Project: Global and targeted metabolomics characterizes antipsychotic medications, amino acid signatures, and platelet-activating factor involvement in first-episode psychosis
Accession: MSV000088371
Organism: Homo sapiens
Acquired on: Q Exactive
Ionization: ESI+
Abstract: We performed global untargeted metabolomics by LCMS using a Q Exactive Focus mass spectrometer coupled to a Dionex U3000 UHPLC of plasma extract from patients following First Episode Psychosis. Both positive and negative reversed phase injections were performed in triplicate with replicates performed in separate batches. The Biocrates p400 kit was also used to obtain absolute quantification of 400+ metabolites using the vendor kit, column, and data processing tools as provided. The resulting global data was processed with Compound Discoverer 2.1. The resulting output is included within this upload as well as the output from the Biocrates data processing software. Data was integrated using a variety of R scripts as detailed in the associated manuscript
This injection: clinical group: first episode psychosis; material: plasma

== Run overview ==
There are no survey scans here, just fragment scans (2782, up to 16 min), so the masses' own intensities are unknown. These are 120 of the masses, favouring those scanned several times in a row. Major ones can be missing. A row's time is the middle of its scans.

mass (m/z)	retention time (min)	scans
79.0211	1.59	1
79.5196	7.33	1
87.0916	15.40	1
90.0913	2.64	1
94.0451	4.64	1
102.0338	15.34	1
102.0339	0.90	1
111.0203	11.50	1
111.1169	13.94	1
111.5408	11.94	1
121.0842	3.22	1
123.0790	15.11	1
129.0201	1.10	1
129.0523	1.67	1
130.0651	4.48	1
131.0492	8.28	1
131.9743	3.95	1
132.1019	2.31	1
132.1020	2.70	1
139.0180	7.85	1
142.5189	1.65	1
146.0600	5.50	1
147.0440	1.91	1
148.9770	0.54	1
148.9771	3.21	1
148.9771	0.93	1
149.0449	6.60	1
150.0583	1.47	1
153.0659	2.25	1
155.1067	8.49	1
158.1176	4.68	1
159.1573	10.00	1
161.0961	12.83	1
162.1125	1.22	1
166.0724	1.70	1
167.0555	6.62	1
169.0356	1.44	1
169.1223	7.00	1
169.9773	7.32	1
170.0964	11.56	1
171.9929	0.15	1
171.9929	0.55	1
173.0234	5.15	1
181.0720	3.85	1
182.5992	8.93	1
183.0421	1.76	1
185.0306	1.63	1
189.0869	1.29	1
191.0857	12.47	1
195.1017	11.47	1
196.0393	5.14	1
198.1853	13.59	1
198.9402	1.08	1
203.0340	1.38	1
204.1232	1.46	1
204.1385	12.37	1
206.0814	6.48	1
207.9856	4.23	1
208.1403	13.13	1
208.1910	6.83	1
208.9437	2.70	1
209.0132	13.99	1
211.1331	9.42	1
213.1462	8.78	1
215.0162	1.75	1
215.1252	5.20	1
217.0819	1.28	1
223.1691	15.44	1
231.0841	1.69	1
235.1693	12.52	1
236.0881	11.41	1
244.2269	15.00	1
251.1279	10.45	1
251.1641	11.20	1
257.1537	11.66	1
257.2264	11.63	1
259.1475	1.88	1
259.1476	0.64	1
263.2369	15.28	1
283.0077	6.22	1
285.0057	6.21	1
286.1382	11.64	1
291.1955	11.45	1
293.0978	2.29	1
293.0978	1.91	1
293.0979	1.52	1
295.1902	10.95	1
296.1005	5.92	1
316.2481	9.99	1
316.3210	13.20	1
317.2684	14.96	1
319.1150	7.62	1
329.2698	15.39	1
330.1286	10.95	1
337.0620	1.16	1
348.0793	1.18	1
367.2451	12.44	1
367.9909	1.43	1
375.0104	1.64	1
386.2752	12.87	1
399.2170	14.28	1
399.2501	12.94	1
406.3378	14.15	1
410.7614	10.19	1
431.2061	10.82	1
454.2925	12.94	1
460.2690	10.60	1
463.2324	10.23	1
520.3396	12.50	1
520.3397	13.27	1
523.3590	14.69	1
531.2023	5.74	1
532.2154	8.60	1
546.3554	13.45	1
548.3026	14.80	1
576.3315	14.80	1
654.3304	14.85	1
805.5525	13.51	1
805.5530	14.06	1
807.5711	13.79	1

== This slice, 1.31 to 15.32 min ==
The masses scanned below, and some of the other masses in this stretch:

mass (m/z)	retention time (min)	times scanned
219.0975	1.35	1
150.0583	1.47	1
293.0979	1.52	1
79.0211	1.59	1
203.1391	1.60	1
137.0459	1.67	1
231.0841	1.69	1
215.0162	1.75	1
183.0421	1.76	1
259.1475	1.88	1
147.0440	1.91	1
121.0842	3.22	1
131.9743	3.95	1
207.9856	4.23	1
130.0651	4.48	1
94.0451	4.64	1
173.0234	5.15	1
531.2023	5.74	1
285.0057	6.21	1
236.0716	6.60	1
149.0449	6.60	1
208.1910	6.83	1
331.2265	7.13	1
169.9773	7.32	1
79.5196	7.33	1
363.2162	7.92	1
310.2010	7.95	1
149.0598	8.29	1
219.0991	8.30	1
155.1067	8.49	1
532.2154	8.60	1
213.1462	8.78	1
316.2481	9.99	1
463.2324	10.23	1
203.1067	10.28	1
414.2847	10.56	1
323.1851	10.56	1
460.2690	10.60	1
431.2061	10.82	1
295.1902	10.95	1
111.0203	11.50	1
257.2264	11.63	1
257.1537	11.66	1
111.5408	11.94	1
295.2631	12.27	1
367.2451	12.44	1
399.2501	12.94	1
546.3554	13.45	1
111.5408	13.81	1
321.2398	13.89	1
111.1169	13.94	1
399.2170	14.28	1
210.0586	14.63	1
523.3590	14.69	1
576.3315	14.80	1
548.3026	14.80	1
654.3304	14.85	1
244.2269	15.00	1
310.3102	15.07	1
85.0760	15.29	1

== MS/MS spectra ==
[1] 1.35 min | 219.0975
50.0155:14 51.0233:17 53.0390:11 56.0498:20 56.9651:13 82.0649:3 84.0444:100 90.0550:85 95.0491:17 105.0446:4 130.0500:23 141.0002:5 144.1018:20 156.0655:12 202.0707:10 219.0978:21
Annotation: Tentative: Gamma-Glutamylalanine (C8H14N2O5, [M+H]+), CC(NC(=O)CCC(N)C(=O)O)C(=O)O, or a close isomer. Class: Carboxylic acids and derivatives.
Peak formulas, by exact mass:
  56.0498: C3H6N+
  82.0649: C5H8N+
  84.0444: C4H6NO+
  90.0550: C3H8NO2+
  130.0500: C5H8NO3+
  156.0655: C7H10NO3+
  202.0707: C8H12NO5+
  219.0978: precursor

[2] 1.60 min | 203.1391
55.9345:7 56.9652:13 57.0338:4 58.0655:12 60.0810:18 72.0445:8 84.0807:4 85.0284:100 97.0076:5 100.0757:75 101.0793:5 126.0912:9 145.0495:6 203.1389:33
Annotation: The ion is C9H19N2O3+. Estimated probability 0.98.
Peak formulas, by exact mass:
  57.0338: C3H5O+
  58.0655: C3H8N+
  60.0810: C3H10N+
  72.0445: C3H6NO+
  85.0284: C4H5O2+
  100.0757: C5H10NO+
  126.0912: C7H12NO+
  203.1389: precursor

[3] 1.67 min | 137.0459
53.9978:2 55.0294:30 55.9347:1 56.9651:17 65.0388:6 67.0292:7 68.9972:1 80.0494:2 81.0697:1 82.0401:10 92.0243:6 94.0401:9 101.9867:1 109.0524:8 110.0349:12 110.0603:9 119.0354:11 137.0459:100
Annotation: C5H5N4O+; most likely C5H4N4O as [M+H]+. No structure assigned. Estimated probability 1.00. Likely class: Imidazopyrimidines.
Candidates for C5H4N4O [M+H]+, with the chance of each:
  Hypoxanthine, Oc1ncnc2nc[nH]c12 (0.28)
  Allopurinol, Oc1ncnc2n[nH]cc12 (0.18)
  8H-purin-2-ol, Oc1ncc2c(n1)=NCN=2 (0.14)
  3,4-dihydroimidazo[4,5-b]pyrazin-5-one, O=c1cnc2nc[nH]c2[nH]1 (0.06)
  1H-imidazo[4,5-d][1,2,6]oxadiazepine, C1=NOC=Nc2nc[nH]c21 (0.04)
  other (0.30)
Peak formulas, by exact mass:
  53.9978: C2NO+
  55.0294: C2H3N2+
  67.0292: C3H3N2+
  82.0401: C3H4N3+
  92.0243: C4H2N3+
  94.0401: C4H4N3+
  110.0349: C4H4N3O+
  119.0354: C5H3N4+
  137.0459: precursor

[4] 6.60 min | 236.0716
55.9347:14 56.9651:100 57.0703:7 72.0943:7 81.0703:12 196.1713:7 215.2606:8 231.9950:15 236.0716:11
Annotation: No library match. Formula: undetermined. Low-mass fragments fit 81.0703 C6H9+, 57.0703 C4H9+.

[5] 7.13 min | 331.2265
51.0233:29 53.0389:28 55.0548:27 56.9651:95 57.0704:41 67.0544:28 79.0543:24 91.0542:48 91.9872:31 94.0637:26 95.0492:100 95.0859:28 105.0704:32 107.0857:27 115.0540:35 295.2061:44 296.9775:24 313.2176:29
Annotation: The ion is C21H31O3+. Estimated probability 1.00.
Candidates for C21H30O3 [M+H]+, with the chance of each:
  Bezisterim, C#CC1(O)CCC2C3C(O)C=C4CC(O)CCC4(C)C3CCC21C (0.13)
  CC12CCC3C4CCC(=O)CC4CCC3C1CCC21CCC(=O)O1 (0.08)
  C#CC1(O)C(O)CC2C3CC=C4CC(O)CCC4(C)C3CCC21C (0.05)
  16,17-Epoxypregnenolone, CC(=O)C12OC1CC1C3CC=C4CC(O)CCC4(C)C3CCC12C (0.04)
  CC(=O)C1=CC=C2C3CCC4CC(O)CCC4(C)C3CC(O)C12C (0.03)
  other (0.67)
Peak formulas, by exact mass:
  51.0233: C4H3+
  53.0389: C4H5+
  55.0548: C4H7+
  57.0704: C4H9+
  67.0544: C5H7+
  79.0543: C6H7+
  91.0542: C7H7+
  95.0492: C6H7O+
  95.0859: C7H11+
  105.0704: C8H9+
  107.0857: C8H11+
  115.0540: C9H7+
  295.2061: C21H27O+
  313.2176: C21H29O2+

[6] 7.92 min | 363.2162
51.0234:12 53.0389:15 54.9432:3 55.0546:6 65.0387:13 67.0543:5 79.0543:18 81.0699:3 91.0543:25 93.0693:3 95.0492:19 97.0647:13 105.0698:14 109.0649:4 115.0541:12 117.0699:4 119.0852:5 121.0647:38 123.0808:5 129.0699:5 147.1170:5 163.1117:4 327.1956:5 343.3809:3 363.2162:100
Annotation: The ion is C21H31O5+. Estimated probability 1.00. Likely class: Steroids and steroid derivatives.
Peak formulas, by exact mass:
  51.0234: C4H3+
  53.0389: C4H5+
  55.0546: C4H7+
  65.0387: C5H5+
  67.0543: C5H7+
  79.0543: C6H7+
  81.0699: C6H9+
  91.0543: C7H7+
  93.0693: C7H9+
  95.0492: C6H7O+
  97.0647: C6H9O+
  105.0698: C8H9+
  109.0649: C7H9O+
  115.0541: C9H7+
  117.0699: C9H9+
  119.0852: C9H11+
  121.0647: C8H9O+
  123.0808: C8H11O+
  129.0699: C10H9+
  147.1170: C11H15+
  163.1117: C11H15O+
  327.1956: C21H27O3+
  363.2162: precursor

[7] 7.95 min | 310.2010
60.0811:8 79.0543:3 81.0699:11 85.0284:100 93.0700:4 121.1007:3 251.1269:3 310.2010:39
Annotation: Fragments are those of a acylcarnitine. Mass fits CAR 10:3, C17H27NO4, as [M+H]+. Double-bond position and branching are not determined.
Peak formulas, by exact mass:
  60.0811: C3H10N+
  81.0699: C6H9+
  85.0284: C4H5O2+
  310.2010: precursor

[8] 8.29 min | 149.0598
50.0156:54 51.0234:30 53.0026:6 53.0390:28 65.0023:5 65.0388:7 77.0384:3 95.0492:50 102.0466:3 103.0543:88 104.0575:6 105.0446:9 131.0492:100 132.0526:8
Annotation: C9H9O2+; most likely C9H8O2 as [M+H]+. No structure assigned. Estimated probability 0.98.
Candidates for C9H8O2 [M+H]+, with the chance of each:
  Cinnamic acid, O=C(O)C=Cc1ccccc1 (0.13)
  other (0.87)
Peak formulas, by exact mass:
  50.0156: C4H2+•
  51.0234: C4H3+
  53.0026: C3HO+
  53.0390: C4H5+
  65.0023: C4HO+
  65.0388: C5H5+
  95.0492: C6H7O+
  103.0543: C8H7+
  131.0492: C9H7O+

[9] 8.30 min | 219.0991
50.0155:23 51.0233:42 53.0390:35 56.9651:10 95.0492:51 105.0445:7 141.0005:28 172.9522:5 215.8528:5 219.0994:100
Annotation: The ion is C11H16NaO3+. This ion alone may not settle the call. Estimated probability 0.93.
Peak formulas, by exact mass:
  50.0155: C4H2+•
  51.0233: C4H3+
  53.0390: C4H5+
  95.0492: C6H7O+
  219.0994: precursor

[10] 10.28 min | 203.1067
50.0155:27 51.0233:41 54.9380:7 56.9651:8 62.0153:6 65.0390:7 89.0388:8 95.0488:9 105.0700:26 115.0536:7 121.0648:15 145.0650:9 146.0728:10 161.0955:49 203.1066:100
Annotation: The ion is C13H15O2+. Estimated probability 0.99.
Peak formulas, by exact mass:
  50.0155: C4H2+•
  51.0233: C4H3+
  65.0390: C5H5+
  89.0388: C7H5+
  95.0488: C6H7O+
  105.0700: C8H9+
  115.0536: C9H7+
  121.0648: C8H9O+
  145.0650: C10H9O+
  146.0728: C10H10O+•
  161.0955: C11H13O+
  203.1066: precursor

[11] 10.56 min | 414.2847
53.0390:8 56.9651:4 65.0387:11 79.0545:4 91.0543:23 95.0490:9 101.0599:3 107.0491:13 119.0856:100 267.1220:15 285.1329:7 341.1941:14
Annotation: Best ion formula, uncertain: C22H40NO6+. Estimated probability 0.54.
Peak formulas, by exact mass:
  53.0390: C4H5+
  65.0387: C5H5+
  91.0543: C7H7+
  95.0490: C6H7O+
  107.0491: C7H7O+
  119.0856: C9H11+
  285.1329: C14H21O6+

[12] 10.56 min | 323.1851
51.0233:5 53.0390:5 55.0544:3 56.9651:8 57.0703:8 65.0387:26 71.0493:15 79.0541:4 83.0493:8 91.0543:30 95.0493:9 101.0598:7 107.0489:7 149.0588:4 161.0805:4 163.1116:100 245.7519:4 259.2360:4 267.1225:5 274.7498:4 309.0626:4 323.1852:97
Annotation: Best ion formula, uncertain: C18H27O5+. Estimated probability 0.60.
Candidates for C18H26O5 [M+H]+, with the chance of each:
  CC(C)(C)c1cc(CCC(=O)OCC2(CO)COC2)ccc1O (in silico) (0.14)
  other (0.86)
Peak formulas, by exact mass:
  51.0233: C4H3+
  53.0390: C4H5+
  57.0703: C4H9+
  65.0387: C5H5+
  71.0493: C4H7O+
  79.0541: C6H7+
  83.0493: C5H7O+
  91.0543: C7H7+
  95.0493: C6H7O+
  101.0598: C5H9O2+
  107.0489: C7H7O+
  163.1116: C11H15O+
  267.1225: C14H19O5+
  323.1852: precursor

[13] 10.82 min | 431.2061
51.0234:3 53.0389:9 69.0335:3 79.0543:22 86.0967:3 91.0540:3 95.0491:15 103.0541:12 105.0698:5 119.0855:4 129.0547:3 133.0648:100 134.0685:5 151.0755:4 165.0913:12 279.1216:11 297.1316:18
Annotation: The ion is C24H31O7+. Estimated probability 0.96.
Peak formulas, by exact mass:
  53.0389: C4H5+
  79.0543: C6H7+
  95.0491: C6H7O+
  103.0541: C8H7+
  105.0698: C8H9+
  133.0648: C9H9O+
  165.0913: C10H13O2+
  279.1216: C15H19O5+

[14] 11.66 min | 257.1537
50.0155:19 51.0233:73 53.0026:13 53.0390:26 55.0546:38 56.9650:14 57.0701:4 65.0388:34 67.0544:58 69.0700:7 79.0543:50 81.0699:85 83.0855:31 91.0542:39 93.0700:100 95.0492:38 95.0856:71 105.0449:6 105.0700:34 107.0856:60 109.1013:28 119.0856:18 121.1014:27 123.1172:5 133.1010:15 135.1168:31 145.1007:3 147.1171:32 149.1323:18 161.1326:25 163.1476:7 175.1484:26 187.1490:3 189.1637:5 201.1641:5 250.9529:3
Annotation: Best ion formula, uncertain: C17H21O2+. Estimated probability 0.69.
Peak formulas, by exact mass:
  50.0155: C4H2+•
  51.0233: C4H3+
  53.0026: C3HO+
  53.0390: C4H5+
  55.0546: C4H7+
  65.0388: C5H5+
  67.0544: C5H7+
  69.0700: C5H9+
  79.0543: C6H7+
  81.0699: C6H9+
  83.0855: C6H11+
  91.0542: C7H7+
  93.0700: C7H9+
  95.0492: C6H7O+
  95.0856: C7H11+
  105.0700: C8H9+
  107.0856: C8H11+
  109.1013: C8H13+
  119.0856: C9H11+
  121.1014: C9H13+
  123.1172: C9H15+
  133.1010: C10H13+
  135.1168: C10H15+
  147.1171: C11H15+
  149.1323: C11H17+
  161.1326: C12H17+
  175.1484: C13H19+
  201.1641: C15H21+

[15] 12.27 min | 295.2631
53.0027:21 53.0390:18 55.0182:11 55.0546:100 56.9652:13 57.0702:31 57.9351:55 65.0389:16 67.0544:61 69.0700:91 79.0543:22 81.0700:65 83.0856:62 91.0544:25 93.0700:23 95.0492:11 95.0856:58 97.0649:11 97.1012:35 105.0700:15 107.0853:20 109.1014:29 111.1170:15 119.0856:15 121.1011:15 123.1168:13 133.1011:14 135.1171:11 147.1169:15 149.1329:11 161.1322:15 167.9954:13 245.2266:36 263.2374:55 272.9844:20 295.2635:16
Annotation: The ion is C19H35O2+. Estimated probability 1.00. Likely class: Fatty Acyls.
Peak formulas, by exact mass:
  53.0027: C3HO+
  53.0390: C4H5+
  55.0182: C3H3O+
  55.0546: C4H7+
  57.0702: C4H9+
  65.0389: C5H5+
  67.0544: C5H7+
  69.0700: C5H9+
  79.0543: C6H7+
  81.0700: C6H9+
  83.0856: C6H11+
  91.0544: C7H7+
  93.0700: C7H9+
  95.0492: C6H7O+
  95.0856: C7H11+
  97.0649: C6H9O+
  97.1012: C7H13+
  105.0700: C8H9+
  107.0853: C8H11+
  109.1014: C8H13+
  111.1170: C8H15+
  119.0856: C9H11+
  121.1011: C9H13+
  123.1168: C9H15+
  133.1011: C10H13+
  135.1171: C10H15+
  147.1169: C11H15+
  149.1329: C11H17+
  161.1322: C12H17+
  245.2266: C18H29+
  263.2374: C18H31O+
  295.2635: precursor

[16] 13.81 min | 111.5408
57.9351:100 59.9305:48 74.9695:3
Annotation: Likely inorganic or metal-containing ion. Estimated probability 0.65.

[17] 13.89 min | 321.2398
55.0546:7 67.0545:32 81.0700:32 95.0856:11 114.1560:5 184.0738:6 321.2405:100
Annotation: The ion is C18H34NaO3+. This ion alone may not settle the call. Estimated probability 0.98.
Peak formulas, by exact mass:
  55.0546: C4H7+
  67.0545: C5H7+
  81.0700: C6H9+
  95.0856: C7H11+
  321.2405: precursor

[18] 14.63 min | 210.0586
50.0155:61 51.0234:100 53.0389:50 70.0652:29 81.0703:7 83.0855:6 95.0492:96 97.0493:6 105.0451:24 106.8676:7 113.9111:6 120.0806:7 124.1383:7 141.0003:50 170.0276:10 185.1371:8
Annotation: The ion is C10H12NO2S+. Estimated probability 0.98. Likely class: Benzene and substituted derivatives.
Peak formulas, by exact mass:
  50.0155: C4H2+•
  51.0234: C4H3+
  53.0389: C4H5+
  70.0652: C4H8N+
  81.0703: C6H9+
  95.0492: C6H7O+
  120.0806: C8H10N+
  141.0003: C6H5O2S+
  170.0276: C7H8NO2S+

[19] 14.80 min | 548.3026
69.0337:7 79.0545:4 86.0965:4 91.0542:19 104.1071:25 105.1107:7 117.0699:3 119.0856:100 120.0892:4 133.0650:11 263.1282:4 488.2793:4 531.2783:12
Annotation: The ion is best explained as C22H42N7O9+.
Peak formulas, by exact mass:
  69.0337: C4H5O+
  91.0542: C7H7+
  104.1071: C5H14NO+
  119.0856: C9H11+
  133.0650: C9H9O+
  531.2783: C22H39N6O9+

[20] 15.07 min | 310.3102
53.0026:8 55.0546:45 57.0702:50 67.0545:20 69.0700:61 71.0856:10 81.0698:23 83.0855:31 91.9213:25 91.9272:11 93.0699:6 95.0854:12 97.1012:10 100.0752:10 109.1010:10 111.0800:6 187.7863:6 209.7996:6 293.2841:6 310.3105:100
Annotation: A weak lead: FA 20:1 amide, C20H39NO, [M+H]+. Estimated probability 0.61.
Peak formulas, by exact mass:
  53.0026: C3HO+
  55.0546: C4H7+
  57.0702: C4H9+
  67.0545: C5H7+
  69.0700: C5H9+
  71.0856: C5H11+
  81.0698: C6H9+
  83.0855: C6H11+
  93.0699: C7H9+
  95.0854: C7H11+
  97.1012: C7H13+
  100.0752: C5H10NO+
  109.1010: C8H13+
  111.0800: C7H11O+
  293.2841: C20H37O+
  310.3105: precursor

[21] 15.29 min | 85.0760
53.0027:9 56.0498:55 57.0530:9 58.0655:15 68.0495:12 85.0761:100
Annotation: The ion is C4H9N2+. Estimated probability 0.99.
Peak formulas, by exact mass:
  56.0498: C3H6N+
  58.0655: C3H8N+
  68.0495: C4H6N+
  85.0761: precursor

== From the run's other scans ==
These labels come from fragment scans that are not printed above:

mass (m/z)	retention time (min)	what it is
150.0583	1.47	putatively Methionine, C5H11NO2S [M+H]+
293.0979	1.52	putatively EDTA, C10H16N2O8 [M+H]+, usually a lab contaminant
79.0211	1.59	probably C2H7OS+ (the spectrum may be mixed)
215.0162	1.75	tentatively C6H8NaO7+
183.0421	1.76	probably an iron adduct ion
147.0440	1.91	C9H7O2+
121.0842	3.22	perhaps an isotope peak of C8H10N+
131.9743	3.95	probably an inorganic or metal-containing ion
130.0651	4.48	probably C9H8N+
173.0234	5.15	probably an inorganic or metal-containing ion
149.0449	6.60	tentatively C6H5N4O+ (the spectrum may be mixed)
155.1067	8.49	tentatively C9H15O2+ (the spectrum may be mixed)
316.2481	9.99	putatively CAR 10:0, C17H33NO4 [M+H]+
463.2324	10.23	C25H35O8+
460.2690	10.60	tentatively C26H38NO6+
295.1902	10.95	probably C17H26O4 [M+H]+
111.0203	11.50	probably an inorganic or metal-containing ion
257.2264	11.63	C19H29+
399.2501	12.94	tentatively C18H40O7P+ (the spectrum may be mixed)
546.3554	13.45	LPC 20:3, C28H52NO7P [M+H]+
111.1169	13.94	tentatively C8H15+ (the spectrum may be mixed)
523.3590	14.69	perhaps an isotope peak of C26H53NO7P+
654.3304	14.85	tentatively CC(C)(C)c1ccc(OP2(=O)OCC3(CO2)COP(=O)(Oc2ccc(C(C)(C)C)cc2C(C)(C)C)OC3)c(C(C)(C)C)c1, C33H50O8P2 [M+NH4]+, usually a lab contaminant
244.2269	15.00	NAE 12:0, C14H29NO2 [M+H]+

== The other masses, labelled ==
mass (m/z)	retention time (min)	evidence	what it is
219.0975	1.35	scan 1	tentatively Gamma-Glutamylalanine or an isomer, C8H14N2O5 [M+H]+
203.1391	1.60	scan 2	C9H19N2O3+
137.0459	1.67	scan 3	probably C5H4N4O [M+H]+
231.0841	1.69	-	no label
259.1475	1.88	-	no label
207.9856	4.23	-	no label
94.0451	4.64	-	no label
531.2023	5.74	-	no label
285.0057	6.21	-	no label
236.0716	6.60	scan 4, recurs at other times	no label (perhaps background, or a peak's tail)
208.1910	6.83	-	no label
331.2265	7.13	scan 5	C21H31O3+
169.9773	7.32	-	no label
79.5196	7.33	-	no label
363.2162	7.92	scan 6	C21H31O5+
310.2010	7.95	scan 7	CAR 10:3, C17H27NO4 [M+H]+
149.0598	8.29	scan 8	probably C9H8O2 [M+H]+
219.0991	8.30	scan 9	probably C11H16NaO3+
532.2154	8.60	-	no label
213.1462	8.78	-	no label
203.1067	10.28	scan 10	C13H15O2+
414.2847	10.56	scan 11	tentatively C22H40NO6+
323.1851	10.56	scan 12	tentatively C18H27O5+
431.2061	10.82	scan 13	C24H31O7+
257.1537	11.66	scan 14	tentatively C17H21O2+
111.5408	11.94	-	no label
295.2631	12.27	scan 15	C19H35O2+
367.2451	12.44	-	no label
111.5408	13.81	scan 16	probably an inorganic or metal-containing ion
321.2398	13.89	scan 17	probably C18H34NaO3+
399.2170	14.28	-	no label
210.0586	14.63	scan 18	C10H12NO2S+
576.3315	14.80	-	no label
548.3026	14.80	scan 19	C22H42N7O9+
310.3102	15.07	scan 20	tentatively FA 20:1 amide, C20H39NO [M+H]+, usually a lab contaminant
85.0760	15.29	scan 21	C4H9N2+